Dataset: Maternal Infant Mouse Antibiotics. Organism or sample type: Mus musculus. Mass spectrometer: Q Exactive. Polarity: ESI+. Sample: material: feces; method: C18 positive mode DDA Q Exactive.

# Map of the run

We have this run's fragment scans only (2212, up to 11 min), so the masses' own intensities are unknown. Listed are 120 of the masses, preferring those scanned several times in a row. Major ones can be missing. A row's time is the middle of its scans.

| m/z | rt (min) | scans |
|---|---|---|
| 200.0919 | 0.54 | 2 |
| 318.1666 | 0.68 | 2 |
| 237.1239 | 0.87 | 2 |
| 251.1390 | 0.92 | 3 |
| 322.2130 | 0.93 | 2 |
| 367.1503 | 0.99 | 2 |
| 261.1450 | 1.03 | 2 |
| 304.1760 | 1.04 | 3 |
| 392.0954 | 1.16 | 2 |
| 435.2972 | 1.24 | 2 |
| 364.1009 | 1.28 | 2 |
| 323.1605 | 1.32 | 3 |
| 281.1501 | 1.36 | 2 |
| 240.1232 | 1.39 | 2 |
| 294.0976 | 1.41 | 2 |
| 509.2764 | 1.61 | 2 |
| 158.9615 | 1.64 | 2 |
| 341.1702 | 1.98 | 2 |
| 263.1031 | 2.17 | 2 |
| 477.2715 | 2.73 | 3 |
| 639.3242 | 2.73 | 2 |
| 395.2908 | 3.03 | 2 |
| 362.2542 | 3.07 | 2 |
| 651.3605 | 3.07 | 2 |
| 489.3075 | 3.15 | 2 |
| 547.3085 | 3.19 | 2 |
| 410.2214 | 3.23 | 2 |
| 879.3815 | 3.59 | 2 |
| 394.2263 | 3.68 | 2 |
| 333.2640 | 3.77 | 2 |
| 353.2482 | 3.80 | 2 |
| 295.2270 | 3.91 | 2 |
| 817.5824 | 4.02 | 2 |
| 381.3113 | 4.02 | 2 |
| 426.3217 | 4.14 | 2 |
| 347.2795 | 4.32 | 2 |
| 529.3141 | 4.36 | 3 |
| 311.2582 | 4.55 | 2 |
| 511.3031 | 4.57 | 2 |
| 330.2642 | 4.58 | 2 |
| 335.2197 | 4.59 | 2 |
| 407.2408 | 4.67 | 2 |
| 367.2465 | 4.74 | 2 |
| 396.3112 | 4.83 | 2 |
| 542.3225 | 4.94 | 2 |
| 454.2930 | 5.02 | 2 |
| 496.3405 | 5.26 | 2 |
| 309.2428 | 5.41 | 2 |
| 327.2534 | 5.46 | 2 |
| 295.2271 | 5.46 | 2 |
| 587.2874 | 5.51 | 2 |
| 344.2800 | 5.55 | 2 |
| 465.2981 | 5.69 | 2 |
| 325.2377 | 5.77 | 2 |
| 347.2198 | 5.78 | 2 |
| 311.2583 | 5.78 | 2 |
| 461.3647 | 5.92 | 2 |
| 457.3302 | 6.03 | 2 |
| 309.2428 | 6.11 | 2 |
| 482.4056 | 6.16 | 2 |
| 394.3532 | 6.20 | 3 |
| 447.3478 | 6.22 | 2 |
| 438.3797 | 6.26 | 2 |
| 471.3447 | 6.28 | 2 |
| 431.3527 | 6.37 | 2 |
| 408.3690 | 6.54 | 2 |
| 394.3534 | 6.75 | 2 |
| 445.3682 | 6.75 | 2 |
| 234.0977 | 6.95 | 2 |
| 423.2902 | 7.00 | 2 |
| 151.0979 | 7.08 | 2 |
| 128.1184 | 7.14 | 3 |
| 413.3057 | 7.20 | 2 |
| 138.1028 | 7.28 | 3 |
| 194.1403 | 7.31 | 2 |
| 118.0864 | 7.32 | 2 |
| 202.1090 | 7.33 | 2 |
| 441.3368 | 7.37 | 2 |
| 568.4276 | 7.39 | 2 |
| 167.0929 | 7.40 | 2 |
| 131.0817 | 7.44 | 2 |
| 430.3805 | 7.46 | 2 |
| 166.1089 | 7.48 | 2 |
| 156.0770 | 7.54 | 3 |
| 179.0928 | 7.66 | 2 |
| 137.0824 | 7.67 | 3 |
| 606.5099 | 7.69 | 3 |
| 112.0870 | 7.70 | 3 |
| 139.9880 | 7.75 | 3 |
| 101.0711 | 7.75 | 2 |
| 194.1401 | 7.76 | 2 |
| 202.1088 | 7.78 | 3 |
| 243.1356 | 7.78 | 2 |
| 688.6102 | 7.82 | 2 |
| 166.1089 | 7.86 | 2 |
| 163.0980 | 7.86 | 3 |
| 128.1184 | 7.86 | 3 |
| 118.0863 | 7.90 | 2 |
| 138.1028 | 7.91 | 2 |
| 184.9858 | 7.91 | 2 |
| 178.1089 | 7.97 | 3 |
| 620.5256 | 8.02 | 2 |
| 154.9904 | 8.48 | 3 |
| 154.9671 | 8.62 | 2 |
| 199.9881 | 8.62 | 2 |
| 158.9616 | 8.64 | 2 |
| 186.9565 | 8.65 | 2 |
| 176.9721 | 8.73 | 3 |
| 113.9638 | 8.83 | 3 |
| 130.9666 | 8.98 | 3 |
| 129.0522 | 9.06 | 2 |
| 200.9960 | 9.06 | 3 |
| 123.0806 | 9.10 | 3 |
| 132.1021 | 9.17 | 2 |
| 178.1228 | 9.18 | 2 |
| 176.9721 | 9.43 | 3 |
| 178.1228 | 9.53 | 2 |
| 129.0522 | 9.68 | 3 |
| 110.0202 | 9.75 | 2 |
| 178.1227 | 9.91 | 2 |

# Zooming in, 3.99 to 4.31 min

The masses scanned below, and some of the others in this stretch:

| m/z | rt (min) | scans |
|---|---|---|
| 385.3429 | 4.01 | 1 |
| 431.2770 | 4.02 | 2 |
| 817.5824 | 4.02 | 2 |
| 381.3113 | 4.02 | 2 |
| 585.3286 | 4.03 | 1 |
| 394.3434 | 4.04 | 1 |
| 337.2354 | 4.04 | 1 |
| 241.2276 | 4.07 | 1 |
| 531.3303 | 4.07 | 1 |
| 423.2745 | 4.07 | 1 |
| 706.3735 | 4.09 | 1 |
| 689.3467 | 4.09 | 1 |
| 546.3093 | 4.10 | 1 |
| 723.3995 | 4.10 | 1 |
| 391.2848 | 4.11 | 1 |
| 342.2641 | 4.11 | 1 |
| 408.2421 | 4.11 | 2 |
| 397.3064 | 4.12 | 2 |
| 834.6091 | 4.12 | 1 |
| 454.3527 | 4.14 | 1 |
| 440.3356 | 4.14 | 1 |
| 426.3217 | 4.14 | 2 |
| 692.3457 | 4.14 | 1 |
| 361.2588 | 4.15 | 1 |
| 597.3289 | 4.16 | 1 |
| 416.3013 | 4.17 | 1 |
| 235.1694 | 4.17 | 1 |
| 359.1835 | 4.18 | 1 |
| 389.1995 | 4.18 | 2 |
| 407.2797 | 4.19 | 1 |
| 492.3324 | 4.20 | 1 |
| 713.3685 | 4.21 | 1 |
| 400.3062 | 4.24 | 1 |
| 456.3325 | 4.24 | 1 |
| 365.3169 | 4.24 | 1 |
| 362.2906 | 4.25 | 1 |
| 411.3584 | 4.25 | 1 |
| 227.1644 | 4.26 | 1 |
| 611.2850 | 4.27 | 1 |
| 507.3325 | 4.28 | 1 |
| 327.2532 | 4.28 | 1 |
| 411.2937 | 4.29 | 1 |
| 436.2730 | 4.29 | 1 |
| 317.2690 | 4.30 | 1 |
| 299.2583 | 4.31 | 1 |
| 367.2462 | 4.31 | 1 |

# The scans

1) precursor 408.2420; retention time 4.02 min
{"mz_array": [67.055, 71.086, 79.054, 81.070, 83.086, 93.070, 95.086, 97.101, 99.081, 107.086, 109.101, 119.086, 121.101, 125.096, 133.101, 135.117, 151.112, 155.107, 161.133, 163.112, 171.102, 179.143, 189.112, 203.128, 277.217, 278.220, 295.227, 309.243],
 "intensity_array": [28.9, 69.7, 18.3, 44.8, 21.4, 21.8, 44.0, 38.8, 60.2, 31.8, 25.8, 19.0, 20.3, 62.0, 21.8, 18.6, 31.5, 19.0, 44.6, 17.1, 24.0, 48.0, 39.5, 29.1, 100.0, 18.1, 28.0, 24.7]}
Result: Tentative formulas, best first: C19H38NO6S+, score 0.87. Assuming C19H38NO6S+: assigned product ions: 309.243 C19H33O3+, 295.227 C18H31O3+, 277.217 C18H29O2+, 203.128 C10H19O4+, 189.112 C9H17O4+, 179.143 C12H19O+, 171.102 C9H15O3+, 163.112 C11H15O+, 161.133 C12H17+, 155.107 C9H15O2+, 151.112 C10H15O+, 135.117 C10H15+, 133.101 C10H13+, 125.096 C8H13O+, 119.086 C9H11+, 109.101 C8H13+, 107.086 C8H11+, 99.081 C6H11O+, 97.101 C7H13+, 95.086 C7H11+, 93.070 C7H9+, 83.086 C6H11+, 81.070 C6H9+, 79.054 C6H7+, 71.086 C5H11+, 67.055 C5H7+. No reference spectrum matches.

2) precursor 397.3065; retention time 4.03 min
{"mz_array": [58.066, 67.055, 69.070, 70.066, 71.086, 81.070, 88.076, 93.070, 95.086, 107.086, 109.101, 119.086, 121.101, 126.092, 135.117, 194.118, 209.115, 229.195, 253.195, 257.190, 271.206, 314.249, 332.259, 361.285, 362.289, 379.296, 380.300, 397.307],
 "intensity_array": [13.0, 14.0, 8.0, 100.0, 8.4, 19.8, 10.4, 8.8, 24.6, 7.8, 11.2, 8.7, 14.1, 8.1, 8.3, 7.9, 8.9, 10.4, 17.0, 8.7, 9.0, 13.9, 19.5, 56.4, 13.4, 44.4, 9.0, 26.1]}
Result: Ion C22H41N2O4+, likely [M+H]+ of C22H40N2O4; structure open.
Assigned peaks:
58.066 C3H8N+
67.055 C5H7+
69.070 C5H9+
70.066 C4H8N+
71.086 C5H11+
81.070 C6H9+
88.076 C4H10NO+
93.070 C7H9+
95.086 C7H11+
107.086 C8H11+
109.101 C8H13+
119.086 C9H11+
126.092 C7H12NO+
135.117 C10H15+
194.118 C11H16NO2+
253.195 C19H25+
271.206 C19H27O+
314.249 C21H32NO+
332.259 C21H34NO2+
361.285 C22H37N2O2+ loss of 2 H2O
379.296 C22H39N2O3+ loss of H2O
397.307 precursor

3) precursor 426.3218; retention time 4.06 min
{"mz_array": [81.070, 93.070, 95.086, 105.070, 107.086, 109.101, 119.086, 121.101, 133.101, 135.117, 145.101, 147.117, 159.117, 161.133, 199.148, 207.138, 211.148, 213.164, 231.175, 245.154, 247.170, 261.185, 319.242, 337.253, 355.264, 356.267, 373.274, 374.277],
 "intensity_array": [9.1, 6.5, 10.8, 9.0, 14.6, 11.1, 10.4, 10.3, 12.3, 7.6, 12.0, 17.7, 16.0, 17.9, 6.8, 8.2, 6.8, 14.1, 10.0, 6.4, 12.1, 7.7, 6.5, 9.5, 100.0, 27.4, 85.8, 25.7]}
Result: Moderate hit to cholic acid, O=C(O)CCC(C)C1CCC2C3C(O)CC4CC(O)CCC4(C)C3CC(O)C12C; C24H40O5 as [M+NH4]+. The formula is firmer than the structure. Compound class: Steroids and steroid derivatives.
Assigned peaks:
81.070 C6H9+
93.070 C7H9+
95.086 C7H11+
105.070 C8H9+
107.086 C8H11+
119.086 C9H11+
133.101 C10H13+
135.117 C10H15+
145.101 C11H13+
147.117 C11H15+
159.117 C12H15+
161.133 C12H17+
199.148 C15H19+
213.164 C16H21+
337.253 C24H33O+
355.264 C24H35O2+
373.274 C24H37O3+ loss of 2 H2O + NH3

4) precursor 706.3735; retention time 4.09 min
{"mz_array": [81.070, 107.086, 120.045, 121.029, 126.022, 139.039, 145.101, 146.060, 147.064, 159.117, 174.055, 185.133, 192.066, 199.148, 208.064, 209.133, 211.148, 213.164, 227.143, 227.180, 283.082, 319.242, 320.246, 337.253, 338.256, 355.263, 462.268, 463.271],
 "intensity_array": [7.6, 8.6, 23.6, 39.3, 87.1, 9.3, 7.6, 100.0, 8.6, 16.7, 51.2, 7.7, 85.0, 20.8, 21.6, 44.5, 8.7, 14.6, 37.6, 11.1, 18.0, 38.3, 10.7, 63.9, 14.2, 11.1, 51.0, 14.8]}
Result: Ion formula probably C36H56N3O9S+.
Assigned peaks:
81.070 C6H9+
107.086 C8H11+
120.045 C7H6NO+
121.029 C7H5O2+
126.022 C2H8NO3S+
139.039 C7H7O3+
145.101 C11H13+
146.060 C9H8NO+
159.117 C12H15+
174.055 C10H8NO2+
185.133 C14H17+
192.066 C10H10NO3+
199.148 C15H19+
208.064 C7H14NO4S+
211.148 C16H19+
213.164 C16H21+
227.143 C16H19O+
227.180 C17H23+
283.082 C13H15O7+
355.263 C24H35O2+
462.268 C26H40NO4S+

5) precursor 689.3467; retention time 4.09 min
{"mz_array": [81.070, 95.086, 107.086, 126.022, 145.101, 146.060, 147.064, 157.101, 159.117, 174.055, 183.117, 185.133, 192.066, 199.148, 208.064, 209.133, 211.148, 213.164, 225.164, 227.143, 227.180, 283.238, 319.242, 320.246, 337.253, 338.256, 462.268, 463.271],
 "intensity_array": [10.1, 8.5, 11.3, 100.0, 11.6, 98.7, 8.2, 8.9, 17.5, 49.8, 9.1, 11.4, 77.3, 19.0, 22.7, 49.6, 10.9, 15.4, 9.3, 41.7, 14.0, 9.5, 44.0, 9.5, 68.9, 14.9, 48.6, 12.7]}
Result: Ion formula probably C36H53N2O9S+.
Assigned peaks:
81.070 C6H9+
95.086 C7H11+
107.086 C8H11+
126.022 C2H8NO3S+
145.101 C11H13+
146.060 C9H8NO+
157.101 C12H13+
159.117 C12H15+
174.055 C10H8NO2+
183.117 C14H15+
185.133 C14H17+
192.066 C10H10NO3+
199.148 C15H19+
208.064 C7H14NO4S+
211.148 C16H19+
213.164 C16H21+
225.164 C17H21+
227.143 C16H19O+
227.180 C17H23+
283.238 C16H31N2O2+
462.268 C26H40NO4S+

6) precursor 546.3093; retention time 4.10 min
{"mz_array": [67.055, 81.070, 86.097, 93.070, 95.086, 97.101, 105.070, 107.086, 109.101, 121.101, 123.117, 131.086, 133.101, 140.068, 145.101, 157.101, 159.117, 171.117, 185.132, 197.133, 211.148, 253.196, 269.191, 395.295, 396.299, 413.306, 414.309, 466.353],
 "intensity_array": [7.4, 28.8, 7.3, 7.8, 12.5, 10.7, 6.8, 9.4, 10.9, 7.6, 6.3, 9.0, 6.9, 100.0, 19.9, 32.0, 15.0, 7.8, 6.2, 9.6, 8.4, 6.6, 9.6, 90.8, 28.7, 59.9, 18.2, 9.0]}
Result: Ion formula probably C27H48NO8S+. This scan alone may not settle the call.

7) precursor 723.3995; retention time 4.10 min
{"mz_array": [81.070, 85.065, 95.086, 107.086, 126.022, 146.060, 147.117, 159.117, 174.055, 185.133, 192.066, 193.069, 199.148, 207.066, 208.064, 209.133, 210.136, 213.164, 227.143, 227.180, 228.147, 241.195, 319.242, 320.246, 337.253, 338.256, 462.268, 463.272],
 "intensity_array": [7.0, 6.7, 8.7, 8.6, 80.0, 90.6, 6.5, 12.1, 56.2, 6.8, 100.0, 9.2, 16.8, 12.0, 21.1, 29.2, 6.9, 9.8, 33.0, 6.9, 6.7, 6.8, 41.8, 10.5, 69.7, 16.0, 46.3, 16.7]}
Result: Small ions: 159.117 C12H15+, 147.117 C11H15+, 107.086 C8H11+, 95.086 C7H11+, 85.065 C5H9O+, 81.070 C6H9+. No confident formula. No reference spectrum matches.

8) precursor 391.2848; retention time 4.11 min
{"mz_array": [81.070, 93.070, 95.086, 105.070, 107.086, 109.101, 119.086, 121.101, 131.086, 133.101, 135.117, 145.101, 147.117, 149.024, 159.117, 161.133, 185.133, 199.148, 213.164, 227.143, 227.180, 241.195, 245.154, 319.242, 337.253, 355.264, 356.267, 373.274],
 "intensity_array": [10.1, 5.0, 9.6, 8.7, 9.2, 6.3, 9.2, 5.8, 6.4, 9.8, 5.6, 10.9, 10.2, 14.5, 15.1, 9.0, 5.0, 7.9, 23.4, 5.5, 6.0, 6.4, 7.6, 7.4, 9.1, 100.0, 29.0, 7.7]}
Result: [M+H-H2O]+ of cholic acid (C24H40O5); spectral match. CC(CCC(=O)O)C1CCC2C3C(O)CC4CC(O)CCC4(C)C3CC(O)C12C Alternative with the same formula: 1beta,3alpha,7alpha-Trihydroxy-5beta-cholan-24-oic Acid (CC(CCC(=O)O)C1CCC2C3C(O)CC4CC(O)CC(O)C4(C)C3CCC12C). Compound class: Lipids and lipid-like molecules > Steroids and steroid derivatives.
Assigned peaks:
95.086 C7H11+
105.070 C8H9+
107.086 C8H11+
109.101 C8H13+
119.086 C9H11+
131.086 C10H11+
133.101 C10H13+
135.117 C10H15+
145.101 C11H13+
147.117 C11H15+
159.117 C12H15+
161.133 C12H17+
185.133 C14H17+
199.148 C15H19+ loss of C9H20O4
213.164 C16H21+ loss of C8H18O4
227.180 C17H23+ loss of C7H16O4
241.195 C18H25+ loss of C6H14O4
245.154 C16H21O2+ loss of C8H18O2
319.242 C24H31+
337.253 C24H33O+ loss of 3 H2O
355.264 C24H35O2+ loss of 2 H2O

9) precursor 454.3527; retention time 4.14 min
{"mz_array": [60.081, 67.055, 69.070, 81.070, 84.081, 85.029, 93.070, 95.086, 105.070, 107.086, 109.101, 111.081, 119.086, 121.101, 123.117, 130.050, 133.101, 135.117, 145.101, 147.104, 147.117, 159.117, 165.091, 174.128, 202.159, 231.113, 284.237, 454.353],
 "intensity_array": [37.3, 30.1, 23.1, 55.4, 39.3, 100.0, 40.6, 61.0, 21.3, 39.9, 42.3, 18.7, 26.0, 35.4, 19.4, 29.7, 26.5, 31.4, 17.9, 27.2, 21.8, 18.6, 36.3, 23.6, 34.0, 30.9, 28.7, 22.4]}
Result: [M+H]+ of CAR 19:2;O, C26H47NO5 (rule-based lipid annotation).
Assigned peaks:
60.081 C3H10N+
67.055 C5H7+
69.070 C5H9+
81.070 C6H9+
84.081 C5H10N+
85.029 C4H5O2+
93.070 C7H9+
95.086 C7H11+
105.070 C8H9+
107.086 C8H11+
109.101 C8H13+
111.081 C7H11O+
119.086 C9H11+
123.117 C9H15+
130.050 C5H8NO3+
133.101 C10H13+
135.117 C10H15+
145.101 C11H13+
147.104 C10H13N+•
147.117 C11H15+
159.117 C12H15+
165.091 C10H13O2+
174.128 C12H16N+
202.159 C14H20N+
454.353 precursor

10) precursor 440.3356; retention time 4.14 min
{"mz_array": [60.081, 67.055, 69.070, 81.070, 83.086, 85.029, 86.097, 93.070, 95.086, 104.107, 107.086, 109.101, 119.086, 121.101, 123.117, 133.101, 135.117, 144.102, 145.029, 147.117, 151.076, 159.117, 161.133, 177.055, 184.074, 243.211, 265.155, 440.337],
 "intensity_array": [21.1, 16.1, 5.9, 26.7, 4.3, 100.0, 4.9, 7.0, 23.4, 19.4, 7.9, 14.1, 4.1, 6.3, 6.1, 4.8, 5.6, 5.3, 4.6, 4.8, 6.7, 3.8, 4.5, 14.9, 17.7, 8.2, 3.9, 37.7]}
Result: Ion C25H46NO5+, likely [M+H]+ of C25H45NO5; structure open.
Structure candidates, most likely first:
CCCCCC=CCC=CCCCCCC(O)CC(=O)OC(CCC(=O)[O-])[N+](C)(C)C as [M+H]+ (in silico): 0.08
CCCCCCCCCCCCCC=CC(O)=CC(=O)C(O)(CC(=O)O)C[N+](C)(C)C as [M+H]+: 0.04
C[N+](C)(C)CC(O)(CC(=O)O)C(=O)C=CC=CCCCCCCCCCCCCCO as [M+H]+: 0.04
other: 0.84
Assigned peaks:
60.081 C3H10N+
67.055 C5H7+
69.070 C5H9+
81.070 C6H9+
83.086 C6H11+
85.029 C4H5O2+
86.097 C5H12N+
93.070 C7H9+
95.086 C7H11+
104.107 C5H14NO+
107.086 C8H11+
109.101 C8H13+
119.086 C9H11+
123.117 C9H15+
133.101 C10H13+
135.117 C10H15+
144.102 C7H14NO2+
145.029 C9H5O2+
147.117 C11H15+
151.076 C9H11O2+
161.133 C12H17+
177.055 C10H9O3+
440.337 precursor

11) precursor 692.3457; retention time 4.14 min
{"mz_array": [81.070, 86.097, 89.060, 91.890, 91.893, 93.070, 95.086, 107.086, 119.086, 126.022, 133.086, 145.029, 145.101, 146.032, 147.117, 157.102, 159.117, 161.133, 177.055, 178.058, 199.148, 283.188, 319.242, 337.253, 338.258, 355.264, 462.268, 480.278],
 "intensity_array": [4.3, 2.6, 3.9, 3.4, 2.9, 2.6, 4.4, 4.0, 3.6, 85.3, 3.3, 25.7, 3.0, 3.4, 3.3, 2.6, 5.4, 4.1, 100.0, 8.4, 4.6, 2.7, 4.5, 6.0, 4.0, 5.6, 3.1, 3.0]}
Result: Ion C36H54NO10S+, likely [M+H]+ of C36H53NO10S; structure open. Likely class: Steroids and steroid derivatives.
Assigned peaks:
81.070 C6H9+
95.086 C7H11+
126.022 C2H8NO3S+
145.029 C9H5O2+
159.117 C12H15+
161.133 C12H17+
177.055 C10H9O3+
199.148 C15H19+
319.242 C24H31+
337.253 C24H33O+
355.264 C24H35O2+

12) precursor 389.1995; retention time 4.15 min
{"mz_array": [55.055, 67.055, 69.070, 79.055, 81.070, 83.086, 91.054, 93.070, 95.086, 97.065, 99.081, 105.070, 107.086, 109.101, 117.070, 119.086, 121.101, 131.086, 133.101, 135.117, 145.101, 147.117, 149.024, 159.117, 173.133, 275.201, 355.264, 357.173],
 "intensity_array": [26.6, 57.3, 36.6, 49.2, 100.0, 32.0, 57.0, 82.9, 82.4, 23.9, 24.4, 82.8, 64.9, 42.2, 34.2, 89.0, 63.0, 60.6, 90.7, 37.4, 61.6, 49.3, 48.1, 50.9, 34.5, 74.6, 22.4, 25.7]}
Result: Losses from the precursor: CH4O to 357.173. Tentative formulas, best first: C22H30ClN2O2+, score 0.56. If right, neutral C22H29ClN2O2, [M+H]+. Assuming C22H30ClN2O2+: fragments: 357.173 C21H26ClN2O+, 275.201 C18H27O2+, 173.133 C13H17+, 159.117 C12H15+, 147.117 C11H15+, 145.101 C11H13+, 135.117 C10H15+, 133.101 C10H13+, 131.086 C10H11+, 119.086 C9H11+, 117.070 C9H9+, 109.101 C8H13+, 107.086 C8H11+, 105.070 C8H9+, 99.081 C6H11O+, 97.065 C6H9O+, 95.086 C7H11+, 93.070 C7H9+, 91.054 C7H7+, 83.086 C6H11+, 81.070 C6H9+, 79.055 C6H7+, 69.070 C5H9+, 67.055 C5H7+, 55.055 C4H7+. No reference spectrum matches.

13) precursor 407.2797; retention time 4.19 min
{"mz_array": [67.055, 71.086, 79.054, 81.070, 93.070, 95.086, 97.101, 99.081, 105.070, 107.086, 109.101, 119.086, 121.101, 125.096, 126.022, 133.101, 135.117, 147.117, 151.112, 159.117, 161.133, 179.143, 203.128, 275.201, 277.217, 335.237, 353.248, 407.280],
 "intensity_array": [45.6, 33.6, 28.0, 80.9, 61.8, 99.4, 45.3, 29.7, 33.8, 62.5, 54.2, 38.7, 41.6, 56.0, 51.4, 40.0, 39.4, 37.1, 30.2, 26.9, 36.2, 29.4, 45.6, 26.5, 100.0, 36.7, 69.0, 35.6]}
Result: Ion C24H39O5+, likely [M+H]+ of C24H38O5; structure open.
Assigned peaks:
67.055 C5H7+
71.086 C5H11+
79.054 C6H7+
81.070 C6H9+
93.070 C7H9+
95.086 C7H11+
97.101 C7H13+
99.081 C6H11O+
105.070 C8H9+
107.086 C8H11+
109.101 C8H13+
119.086 C9H11+
125.096 C8H13O+
133.101 C10H13+
135.117 C10H15+
147.117 C11H15+
151.112 C10H15O+
159.117 C12H15+
161.133 C12H17+
179.143 C12H19O+
203.128 C10H19O4+
275.201 C18H27O2+ loss of C6H12O3
277.217 C18H29O2+ loss of C6H10O3
335.237 C24H31O+
353.248 C24H33O2+ loss of 3 H2O
407.280 precursor

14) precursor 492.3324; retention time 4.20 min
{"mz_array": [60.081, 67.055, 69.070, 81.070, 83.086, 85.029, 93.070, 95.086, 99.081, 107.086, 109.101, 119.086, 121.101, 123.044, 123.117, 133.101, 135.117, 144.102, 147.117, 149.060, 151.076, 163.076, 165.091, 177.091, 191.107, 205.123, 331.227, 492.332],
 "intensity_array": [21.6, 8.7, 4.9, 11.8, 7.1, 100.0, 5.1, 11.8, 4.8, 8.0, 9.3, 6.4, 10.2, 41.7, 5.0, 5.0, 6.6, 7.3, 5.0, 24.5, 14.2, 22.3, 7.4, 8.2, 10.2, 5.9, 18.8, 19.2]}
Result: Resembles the [M+H]+ spectrum of CAR 20:4 (m/z 448.3421); the precursor differs by +CO2. 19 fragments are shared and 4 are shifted. So [M+H]+ of C28H45NO6. The scaffold is a hypothesis.
Assigned peaks:
60.081 C3H10N+
67.055 C5H7+
69.070 C5H9+
81.070 C6H9+
83.086 C6H11+
85.029 C4H5O2+
93.070 C7H9+
95.086 C7H11+
107.086 C8H11+
109.101 C8H13+
119.086 C9H11+
123.044 C7H7O2+
123.117 C9H15+
135.117 C10H15+
144.102 C7H14NO2+
149.060 C9H9O2+
151.076 C9H11O2+
163.076 C10H11O2+
165.091 C10H13O2+
492.332 precursor

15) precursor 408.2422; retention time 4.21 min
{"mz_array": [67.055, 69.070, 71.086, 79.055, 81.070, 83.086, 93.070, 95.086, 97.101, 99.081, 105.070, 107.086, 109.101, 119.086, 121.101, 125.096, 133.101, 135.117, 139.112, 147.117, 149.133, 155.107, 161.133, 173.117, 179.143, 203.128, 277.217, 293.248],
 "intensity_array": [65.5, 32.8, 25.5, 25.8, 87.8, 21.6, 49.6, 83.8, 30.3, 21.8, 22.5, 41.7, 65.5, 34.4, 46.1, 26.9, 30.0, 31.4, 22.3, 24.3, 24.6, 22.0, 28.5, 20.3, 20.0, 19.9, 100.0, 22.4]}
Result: Ion C19H38NO6S+, likely [M+NH4]+ of C19H34O6S; structure open.
Assigned peaks:
67.055 C5H7+
69.070 C5H9+
71.086 C5H11+
79.055 C6H7+
81.070 C6H9+
83.086 C6H11+
93.070 C7H9+
95.086 C7H11+
97.101 C7H13+
99.081 C6H11O+
105.070 C8H9+
107.086 C8H11+
109.101 C8H13+
119.086 C9H11+
125.096 C8H13O+
133.101 C10H13+
135.117 C10H15+
139.112 C9H15O+
147.117 C11H15+
149.133 C11H17+
155.107 C9H15O2+
161.133 C12H17+
173.117 C9H17O3+
179.143 C12H19O+
203.128 C10H19O4+
277.217 C18H29O2+

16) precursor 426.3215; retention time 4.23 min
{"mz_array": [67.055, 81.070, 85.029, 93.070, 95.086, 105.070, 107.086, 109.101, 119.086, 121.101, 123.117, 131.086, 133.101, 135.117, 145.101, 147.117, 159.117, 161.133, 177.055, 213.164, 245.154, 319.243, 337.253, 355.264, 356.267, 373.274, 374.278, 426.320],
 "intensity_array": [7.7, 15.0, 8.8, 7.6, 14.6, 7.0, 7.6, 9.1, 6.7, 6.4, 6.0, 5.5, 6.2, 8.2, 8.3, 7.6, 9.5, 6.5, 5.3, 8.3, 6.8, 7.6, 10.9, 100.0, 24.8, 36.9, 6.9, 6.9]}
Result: Ion formula C24H44NO5+; adduct and structure open. Likely class: Steroids and steroid derivatives.
Assigned peaks:
67.055 C5H7+
81.070 C6H9+
85.029 C4H5O2+
93.070 C7H9+
95.086 C7H11+
105.070 C8H9+
107.086 C8H11+
109.101 C8H13+
119.086 C9H11+
123.117 C9H15+
131.086 C10H11+
133.101 C10H13+
135.117 C10H15+
145.101 C11H13+
147.117 C11H15+
159.117 C12H15+
161.133 C12H17+
177.055 C10H9O3+
213.164 C16H21+
337.253 C24H33O+
355.264 C24H35O2+
373.274 C24H37O3+ loss of 2 H2O + NH3
426.320 precursor

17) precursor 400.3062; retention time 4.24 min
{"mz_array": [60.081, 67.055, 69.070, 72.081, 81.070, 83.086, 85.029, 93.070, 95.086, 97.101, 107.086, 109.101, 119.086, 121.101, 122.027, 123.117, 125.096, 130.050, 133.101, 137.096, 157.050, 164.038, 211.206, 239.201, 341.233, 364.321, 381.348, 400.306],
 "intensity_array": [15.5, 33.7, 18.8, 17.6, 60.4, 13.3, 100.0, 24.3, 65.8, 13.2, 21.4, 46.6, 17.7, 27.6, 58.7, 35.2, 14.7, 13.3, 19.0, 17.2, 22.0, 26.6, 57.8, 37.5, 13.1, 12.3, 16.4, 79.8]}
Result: Level 3: CAR 15:1;O | C22H41NO5 | [M+H]+.
Assigned peaks:
60.081 C3H10N+
67.055 C5H7+
69.070 C5H9+
72.081 C4H10N+
81.070 C6H9+
83.086 C6H11+
85.029 C4H5O2+
93.070 C7H9+
95.086 C7H11+
97.101 C7H13+
107.086 C8H11+
109.101 C8H13+
119.086 C9H11+
123.117 C9H15+
125.096 C8H13O+
130.050 C5H8NO3+
133.101 C10H13+
137.096 C9H13O+
157.050 C7H9O4+
211.206 C14H27O+ loss of C8H15NO4
239.201 C15H27O2+ loss of C7H15NO3
341.233 C19H33O5+ loss of C3H9N
400.306 precursor

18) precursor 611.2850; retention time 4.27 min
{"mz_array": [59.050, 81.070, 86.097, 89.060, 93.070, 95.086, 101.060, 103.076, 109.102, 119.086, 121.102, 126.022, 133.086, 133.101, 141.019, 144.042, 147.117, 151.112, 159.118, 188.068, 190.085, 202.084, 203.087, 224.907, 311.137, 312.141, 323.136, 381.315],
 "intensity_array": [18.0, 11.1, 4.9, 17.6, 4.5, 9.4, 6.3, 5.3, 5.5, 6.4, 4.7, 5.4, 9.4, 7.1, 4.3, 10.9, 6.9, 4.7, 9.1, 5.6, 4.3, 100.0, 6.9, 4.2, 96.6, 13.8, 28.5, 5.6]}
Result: Ion C33H40N4NaO6+, likely [M+Na]+ of C33H40N4O6; structure open.
Structure candidates for C33H40N4O6 [M+Na]+, most likely first:
C=CC1=C(C)C(Cc2[nH]c(Cc3[nH]c(CC4NC(=O)C(C)=C4C=C)c(C)c3CCC(=O)O)c(CCC(=O)O)c2C)NC1=O: 0.48
C=CC1=C(C)C(Cc2[nH]c(Cc3[nH]c(CC4NC(=O)C(C=C)=C4C)c(C)c3CCC(=O)O)c(CCC(=O)O)c2C)NC1=O (in silico): 0.07
other: 0.45
Assigned peaks:
59.050 C3H7O+
81.070 C6H9+
86.097 C5H12N+
93.070 C7H9+
95.086 C7H11+
101.060 C5H9O2+
103.076 C5H11O2+
109.102 C8H13+
119.086 C9H11+
133.101 C10H13+
141.019 C6H5O4+
144.042 C7H7NNaO+
147.117 C11H15+
151.112 C10H15O+
159.118 C12H15+
188.068 C9H11NNaO2+
190.085 C9H13NNaO2+
202.084 C10H13NNaO2+
311.137 C16H20N2NaO3+

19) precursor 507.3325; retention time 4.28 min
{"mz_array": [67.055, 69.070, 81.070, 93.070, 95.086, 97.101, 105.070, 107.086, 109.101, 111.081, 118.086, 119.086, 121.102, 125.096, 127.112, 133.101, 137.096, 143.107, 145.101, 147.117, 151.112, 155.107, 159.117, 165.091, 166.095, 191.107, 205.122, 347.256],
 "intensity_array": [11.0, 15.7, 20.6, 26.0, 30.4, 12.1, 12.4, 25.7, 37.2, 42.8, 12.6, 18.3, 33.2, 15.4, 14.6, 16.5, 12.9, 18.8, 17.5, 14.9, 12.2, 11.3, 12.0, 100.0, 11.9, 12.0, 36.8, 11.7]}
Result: Ion formula probably C29H47O7+. Another ion of the same compound would help confirm this.
Assigned peaks:
67.055 C5H7+
69.070 C5H9+
81.070 C6H9+
93.070 C7H9+
95.086 C7H11+
97.101 C7H13+
105.070 C8H9+
107.086 C8H11+
109.101 C8H13+
111.081 C7H11O+
119.086 C9H11+
125.096 C8H13O+
127.112 C8H15O+
133.101 C10H13+
137.096 C9H13O+
143.107 C8H15O2+
145.101 C11H13+
147.117 C11H15+
151.112 C10H15O+
155.107 C9H15O2+
159.117 C12H15+
165.091 C10H13O2+
191.107 C12H15O2+
205.122 C13H17O2+

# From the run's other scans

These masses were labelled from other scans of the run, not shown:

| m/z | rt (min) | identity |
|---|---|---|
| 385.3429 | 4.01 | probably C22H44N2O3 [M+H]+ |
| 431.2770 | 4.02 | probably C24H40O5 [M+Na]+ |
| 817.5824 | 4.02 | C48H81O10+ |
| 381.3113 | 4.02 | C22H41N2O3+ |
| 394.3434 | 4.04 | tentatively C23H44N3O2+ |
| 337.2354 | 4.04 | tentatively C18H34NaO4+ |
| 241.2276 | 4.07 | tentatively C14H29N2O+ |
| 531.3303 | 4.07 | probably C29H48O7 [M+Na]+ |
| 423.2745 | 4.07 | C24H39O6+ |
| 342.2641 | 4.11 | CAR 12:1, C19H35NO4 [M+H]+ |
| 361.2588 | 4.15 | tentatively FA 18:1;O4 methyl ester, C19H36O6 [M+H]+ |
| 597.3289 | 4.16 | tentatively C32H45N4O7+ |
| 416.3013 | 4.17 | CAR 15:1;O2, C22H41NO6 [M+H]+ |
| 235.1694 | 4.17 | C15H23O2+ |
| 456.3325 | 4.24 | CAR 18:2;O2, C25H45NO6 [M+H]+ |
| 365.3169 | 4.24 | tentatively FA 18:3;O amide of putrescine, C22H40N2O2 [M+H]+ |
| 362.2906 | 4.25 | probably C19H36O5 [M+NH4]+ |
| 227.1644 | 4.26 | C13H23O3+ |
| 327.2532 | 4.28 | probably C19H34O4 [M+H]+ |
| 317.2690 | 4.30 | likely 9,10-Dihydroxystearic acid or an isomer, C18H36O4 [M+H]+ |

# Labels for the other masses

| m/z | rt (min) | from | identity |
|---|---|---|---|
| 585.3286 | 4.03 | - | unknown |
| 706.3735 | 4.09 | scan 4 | tentatively C36H56N3O9S+ |
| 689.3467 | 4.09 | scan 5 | tentatively C36H53N2O9S+ |
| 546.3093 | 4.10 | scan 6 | tentatively C27H48NO8S+ |
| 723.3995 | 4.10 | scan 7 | unknown |
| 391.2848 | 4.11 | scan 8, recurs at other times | putatively cholic acid or an isomer, C24H40O5 [M+H-H2O]+ (perhaps background, or a peak's tail) |
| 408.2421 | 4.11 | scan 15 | probably C19H34O6S [M+NH4]+ |
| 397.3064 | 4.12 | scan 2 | probably C22H40N2O4 [M+H]+ |
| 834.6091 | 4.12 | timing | probably [2M+NH4]+ of the molecule that gives 426.3217 (tentatively cholic acid or an isomer) |
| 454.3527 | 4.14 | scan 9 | CAR 19:2;O, C26H47NO5 [M+H]+ |
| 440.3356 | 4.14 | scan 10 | probably C25H45NO5 [M+H]+ |
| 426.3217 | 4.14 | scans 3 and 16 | tentatively cholic acid or an isomer, C24H40O5 [M+NH4]+ |
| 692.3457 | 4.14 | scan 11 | probably C36H53NO10S [M+H]+ |
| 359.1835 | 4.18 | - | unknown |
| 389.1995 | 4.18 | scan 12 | unknown |
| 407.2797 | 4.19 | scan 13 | probably C24H38O5 [M+H]+ |
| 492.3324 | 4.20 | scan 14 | probably C28H45NO6 [M+H]+ |
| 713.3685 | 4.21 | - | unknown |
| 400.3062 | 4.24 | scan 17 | CAR 15:1;O, C22H41NO5 [M+H]+ |
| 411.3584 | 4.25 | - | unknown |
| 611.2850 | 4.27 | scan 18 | probably C33H40N4O6 [M+Na]+ |
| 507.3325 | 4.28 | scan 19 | tentatively C29H47O7+ |
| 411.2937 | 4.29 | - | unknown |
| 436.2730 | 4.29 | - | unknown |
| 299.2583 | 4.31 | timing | probably [M+H-H2O]+ of the molecule that gives 317.2690 (likely 9,10-Dihydroxystearic acid or an isomer) |
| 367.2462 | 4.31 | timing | probably [M+Na]+ of the molecule that gives 362.2906 (C19H36O5) |

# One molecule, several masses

- At 4.14 min, 2 masses probably come from one molecule, tentatively cholic acid or an isomer (C24H40O5): 426.3217 [M+NH4]+ and 834.6091 [2M+NH4]+.
- At 4.25 min, 2 masses probably come from one molecule, C19H36O5: 362.2906 [M+NH4]+ and 367.2462 [M+Na]+.
- At 4.30 min, 2 masses probably come from one molecule, likely 9,10-Dihydroxystearic acid or an isomer (C18H36O4): 317.2690 [M+H]+ and 299.2583 [M+H-H2O]+.